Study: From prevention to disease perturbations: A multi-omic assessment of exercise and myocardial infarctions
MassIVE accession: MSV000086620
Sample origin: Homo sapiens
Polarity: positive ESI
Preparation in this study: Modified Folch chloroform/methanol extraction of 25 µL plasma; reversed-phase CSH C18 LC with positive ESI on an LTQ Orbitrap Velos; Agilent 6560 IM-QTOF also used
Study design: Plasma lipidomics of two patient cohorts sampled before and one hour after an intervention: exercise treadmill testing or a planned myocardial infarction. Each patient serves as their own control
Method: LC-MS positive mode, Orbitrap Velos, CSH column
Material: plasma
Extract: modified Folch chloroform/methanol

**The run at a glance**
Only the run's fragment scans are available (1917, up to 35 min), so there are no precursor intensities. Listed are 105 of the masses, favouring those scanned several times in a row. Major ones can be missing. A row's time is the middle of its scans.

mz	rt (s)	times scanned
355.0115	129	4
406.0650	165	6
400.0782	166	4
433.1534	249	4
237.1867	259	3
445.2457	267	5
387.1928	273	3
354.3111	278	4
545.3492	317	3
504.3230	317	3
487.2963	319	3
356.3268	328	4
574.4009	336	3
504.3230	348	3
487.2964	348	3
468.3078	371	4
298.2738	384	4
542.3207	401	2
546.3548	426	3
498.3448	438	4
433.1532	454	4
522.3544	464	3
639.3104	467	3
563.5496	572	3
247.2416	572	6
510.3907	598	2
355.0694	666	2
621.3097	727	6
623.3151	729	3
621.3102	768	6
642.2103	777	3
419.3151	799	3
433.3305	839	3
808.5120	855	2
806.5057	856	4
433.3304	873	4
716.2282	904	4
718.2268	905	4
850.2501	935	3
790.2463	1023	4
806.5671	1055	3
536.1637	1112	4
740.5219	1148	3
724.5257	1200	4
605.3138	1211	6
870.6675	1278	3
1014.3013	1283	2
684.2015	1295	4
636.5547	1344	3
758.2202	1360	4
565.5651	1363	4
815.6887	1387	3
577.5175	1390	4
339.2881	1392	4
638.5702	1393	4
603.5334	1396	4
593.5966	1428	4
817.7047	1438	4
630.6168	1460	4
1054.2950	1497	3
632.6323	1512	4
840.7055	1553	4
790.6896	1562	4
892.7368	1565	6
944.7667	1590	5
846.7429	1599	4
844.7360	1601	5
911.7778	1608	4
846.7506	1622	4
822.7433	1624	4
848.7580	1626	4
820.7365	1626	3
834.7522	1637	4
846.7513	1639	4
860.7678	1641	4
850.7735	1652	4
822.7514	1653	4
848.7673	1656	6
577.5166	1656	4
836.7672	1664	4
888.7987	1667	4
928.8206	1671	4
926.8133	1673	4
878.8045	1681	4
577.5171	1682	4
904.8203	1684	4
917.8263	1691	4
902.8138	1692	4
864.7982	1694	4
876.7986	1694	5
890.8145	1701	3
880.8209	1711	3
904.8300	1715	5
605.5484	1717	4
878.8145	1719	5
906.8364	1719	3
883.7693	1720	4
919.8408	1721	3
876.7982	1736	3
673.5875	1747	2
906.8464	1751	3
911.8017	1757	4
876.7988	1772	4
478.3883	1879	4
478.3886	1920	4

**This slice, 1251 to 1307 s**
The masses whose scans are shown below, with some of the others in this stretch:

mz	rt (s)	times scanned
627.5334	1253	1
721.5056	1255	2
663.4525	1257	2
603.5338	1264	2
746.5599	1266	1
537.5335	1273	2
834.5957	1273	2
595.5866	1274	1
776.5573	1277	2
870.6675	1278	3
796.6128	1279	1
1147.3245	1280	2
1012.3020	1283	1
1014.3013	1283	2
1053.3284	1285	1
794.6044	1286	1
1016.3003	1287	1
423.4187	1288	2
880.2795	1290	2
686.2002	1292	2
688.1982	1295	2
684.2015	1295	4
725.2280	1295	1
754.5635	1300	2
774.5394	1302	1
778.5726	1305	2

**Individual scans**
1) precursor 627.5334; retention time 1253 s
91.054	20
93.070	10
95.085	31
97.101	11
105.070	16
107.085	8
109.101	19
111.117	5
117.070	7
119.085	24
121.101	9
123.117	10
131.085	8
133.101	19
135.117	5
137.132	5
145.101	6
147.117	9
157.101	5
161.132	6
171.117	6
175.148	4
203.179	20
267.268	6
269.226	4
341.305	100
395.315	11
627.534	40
Tentative composition C41H71O4+.
Fragment ions:
627.534: C41H71O4+ precursor
395.315: C24H43O4+
341.305: C21H41O3+
269.226: C20H29+
267.268: C18H35O+
203.179: C15H23+
175.148: C13H19+
171.117: C13H15+
161.132: C12H17+
157.101: C12H13+
147.117: C11H15+
145.101: C11H13+
137.132: C10H17+
135.117: C10H15+
133.101: C10H13+
131.085: C10H11+
123.117: C9H15+
121.101: C9H13+
119.085: C9H11+
117.070: C9H9+
111.117: C8H15+
109.101: C8H13+
107.085: C8H11+
105.070: C8H9+
97.101: C7H13+
95.085: C7H11+
93.070: C7H9+
91.054: C7H7+

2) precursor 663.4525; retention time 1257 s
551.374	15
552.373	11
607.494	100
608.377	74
Composition C42H64O4P+; not identified further. A better scan would help confirm this. Much of the strong signal is not assigned to this ion.

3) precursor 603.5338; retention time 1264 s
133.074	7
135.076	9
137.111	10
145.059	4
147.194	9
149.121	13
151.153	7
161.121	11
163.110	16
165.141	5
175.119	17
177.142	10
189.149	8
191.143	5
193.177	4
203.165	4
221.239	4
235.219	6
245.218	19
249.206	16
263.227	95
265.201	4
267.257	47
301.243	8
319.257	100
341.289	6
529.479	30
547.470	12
Tentative composition C39H71O4+. A better scan would help confirm this.

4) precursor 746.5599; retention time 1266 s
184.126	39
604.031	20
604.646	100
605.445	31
Tentative composition C41H79NO8P+. The selected precursor is its M+2 isotope peak.

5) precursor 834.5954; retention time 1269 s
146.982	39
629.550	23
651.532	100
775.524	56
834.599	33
Tentative composition C46H86NNaO8P+.
Fragment ions:
834.599: C46H86NNaO8P+ precursor
775.524: C43H77NaO8P+ (C3H9N lost)
146.982: C2H5NaO4P+

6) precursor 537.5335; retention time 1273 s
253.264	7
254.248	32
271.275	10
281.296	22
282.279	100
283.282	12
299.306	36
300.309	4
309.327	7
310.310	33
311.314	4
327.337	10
Tentatively N-[2-(hexadecanoylamino)ethyl]hexadecanamide, CCCCCCCCCCCCCCCC(=O)NCCNC(=O)CCCCCCCCCCCCCCC or a related isomer (C34H68N2O2, [M+H]+).
Fragment ions:
327.337: C20H43N2O+
310.310: C20H40NO+
309.327: C20H41N2+
299.306: C18H39N2O+
282.279: C18H36NO+
281.296: C18H37N2+
271.275: C16H35N2O+
254.248: C16H32NO+
253.264: C16H33N2+

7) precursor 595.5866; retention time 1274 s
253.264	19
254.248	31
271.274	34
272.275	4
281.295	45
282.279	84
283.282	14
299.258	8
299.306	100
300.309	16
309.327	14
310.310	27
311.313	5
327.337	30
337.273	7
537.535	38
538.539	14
Formula candidates: C36H75N4O2+, score 0.15. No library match.

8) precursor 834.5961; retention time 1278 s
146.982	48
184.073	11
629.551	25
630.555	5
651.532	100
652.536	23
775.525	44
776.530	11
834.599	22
Tentative composition C46H86NNaO8P+. Likely class: Glycerophospholipids.
Fragment ions:
834.599: C46H86NNaO8P+ precursor
775.525: C43H77NaO8P+ (C3H9N lost)
146.982: C2H5NaO4P+

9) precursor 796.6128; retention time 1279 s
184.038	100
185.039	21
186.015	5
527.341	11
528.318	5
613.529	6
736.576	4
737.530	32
Tentative composition C46H85NO7P+. The selected precursor is its M+2 isotope peak.

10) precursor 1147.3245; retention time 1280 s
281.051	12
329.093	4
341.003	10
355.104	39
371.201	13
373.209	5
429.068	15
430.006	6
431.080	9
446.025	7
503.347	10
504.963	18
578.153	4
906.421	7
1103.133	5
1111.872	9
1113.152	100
Tentative composition C54H60NaO26+.

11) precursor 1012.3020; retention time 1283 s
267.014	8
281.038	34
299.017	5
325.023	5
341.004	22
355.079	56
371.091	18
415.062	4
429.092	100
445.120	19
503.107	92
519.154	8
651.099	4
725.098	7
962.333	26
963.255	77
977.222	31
Likely siloxane background ion. A better scan would help confirm this.

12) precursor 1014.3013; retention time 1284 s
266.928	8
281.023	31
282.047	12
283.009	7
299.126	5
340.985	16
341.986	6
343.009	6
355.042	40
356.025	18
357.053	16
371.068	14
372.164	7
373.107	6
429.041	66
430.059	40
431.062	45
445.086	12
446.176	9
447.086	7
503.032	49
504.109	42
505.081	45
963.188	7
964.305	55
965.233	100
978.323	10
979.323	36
Likely siloxane background ion. A better scan would help confirm this.

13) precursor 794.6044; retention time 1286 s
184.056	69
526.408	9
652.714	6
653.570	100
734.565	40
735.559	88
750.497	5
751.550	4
Composition C46H85NO7P+; not identified further. A better scan would help confirm this.

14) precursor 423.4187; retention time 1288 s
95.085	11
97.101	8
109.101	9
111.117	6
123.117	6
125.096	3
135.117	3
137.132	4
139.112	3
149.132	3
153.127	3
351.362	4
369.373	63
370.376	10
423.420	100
Formula candidates: C28H55O2+, score 0.84. Assuming C28H55O2+: assigned ions: 369.373 C24H49O2+, 351.362 C24H47O+, 153.127 C10H17O+, 149.132 C11H17+, 139.112 C9H15O+, 137.132 C10H17+, 135.117 C10H15+, 125.096 C8H13O+, 123.117 C9H15+, 111.117 C8H15+, 109.101 C8H13+, 97.101 C7H13+, 95.085 C7H11+. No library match.

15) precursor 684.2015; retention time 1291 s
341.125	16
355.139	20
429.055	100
Likely siloxane background ion. A better scan would help confirm this.

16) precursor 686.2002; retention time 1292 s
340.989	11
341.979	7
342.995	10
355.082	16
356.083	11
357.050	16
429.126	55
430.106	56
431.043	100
Likely siloxane background ion. A better scan would help confirm this.

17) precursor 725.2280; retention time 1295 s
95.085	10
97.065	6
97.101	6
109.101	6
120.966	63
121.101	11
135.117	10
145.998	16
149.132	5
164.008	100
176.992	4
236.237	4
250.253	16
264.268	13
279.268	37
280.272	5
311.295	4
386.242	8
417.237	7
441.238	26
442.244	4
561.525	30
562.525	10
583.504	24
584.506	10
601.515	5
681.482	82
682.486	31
Low-mass fragments fit 135.117 C10H15+, 121.101 C9H13+, 109.101 C8H13+, 97.101 C7H13+, 95.085 C7H11+. Formula: undetermined. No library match.

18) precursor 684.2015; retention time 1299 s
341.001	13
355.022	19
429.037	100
Likely siloxane background ion. A better scan would help confirm this.

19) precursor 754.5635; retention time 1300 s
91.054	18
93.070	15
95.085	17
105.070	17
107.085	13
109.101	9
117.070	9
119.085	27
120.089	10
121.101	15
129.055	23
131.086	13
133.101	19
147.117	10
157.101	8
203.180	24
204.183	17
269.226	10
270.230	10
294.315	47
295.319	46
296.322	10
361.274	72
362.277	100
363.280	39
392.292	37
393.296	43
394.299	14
Low-mass fragments fit 157.101 C12H13+, 147.117 C11H15+, 133.101 C10H13+, 131.086 C10H11+, 129.055 C6H9O3+, 121.101 C9H13+, 119.085 C9H11+, 117.070 C9H9+, 109.101 C8H13+, 107.085 C8H11+, 105.070 C8H9+, 95.085 C7H11+, 93.070 C7H9+, 91.054 C7H7+. Formula: undetermined. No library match.

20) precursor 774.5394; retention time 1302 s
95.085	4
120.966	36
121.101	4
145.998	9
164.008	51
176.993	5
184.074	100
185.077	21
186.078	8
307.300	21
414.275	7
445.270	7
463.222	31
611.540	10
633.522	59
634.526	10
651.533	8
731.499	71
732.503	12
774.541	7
Tentative composition C43H78NNaO7P+. A better scan would help confirm this.
Fragment ions:
774.541: C43H78NNaO7P+ precursor
731.499: C41H73NaO7P+ (C2H5N lost)
463.222: C23H37NaO6P+
307.300: C21H39O+
176.993: C3H7NaO5P+
164.008: C2H8NNaO4P+
145.998: C2H6NNaO3P+
121.101: C9H13+
95.085: C7H11+

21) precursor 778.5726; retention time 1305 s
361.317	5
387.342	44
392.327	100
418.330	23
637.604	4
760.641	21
Tentative composition C45H81NO7P+. A better scan would help confirm this.
Fragment ions:
418.330: C26H44NO3+
392.327: C21H47NO3P+

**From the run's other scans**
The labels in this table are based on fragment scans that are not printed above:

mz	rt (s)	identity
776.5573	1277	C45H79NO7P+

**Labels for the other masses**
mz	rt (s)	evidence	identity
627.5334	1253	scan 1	tentatively C41H71O4+
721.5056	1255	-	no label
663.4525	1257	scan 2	probably C42H64O4P+ (the spectrum may be mixed)
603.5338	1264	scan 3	tentatively C39H71O4+
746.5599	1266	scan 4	perhaps an isotope peak of C41H79NO8P+
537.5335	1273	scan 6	tentatively N-[2-(hexadecanoylamino)ethyl]hexadecanamide or an isomer, C34H68N2O2 [M+H]+, usually a lab contaminant
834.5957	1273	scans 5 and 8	tentatively C46H86NNaO8P+
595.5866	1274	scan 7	no label
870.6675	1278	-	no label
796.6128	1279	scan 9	perhaps an isotope peak of C46H85NO7P+
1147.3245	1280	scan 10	tentatively C54H60NaO26+
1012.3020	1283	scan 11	probably a siloxane background ion
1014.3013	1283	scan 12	probably a siloxane background ion
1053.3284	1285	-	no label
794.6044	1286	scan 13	probably C46H85NO7P+
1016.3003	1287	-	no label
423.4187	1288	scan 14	no label
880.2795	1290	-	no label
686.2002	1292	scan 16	probably a siloxane background ion
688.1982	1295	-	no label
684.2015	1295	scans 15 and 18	probably a siloxane background ion
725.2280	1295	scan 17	no label
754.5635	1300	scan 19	no label
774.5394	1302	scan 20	tentatively C43H78NNaO7P+
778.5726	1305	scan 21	tentatively C45H81NO7P+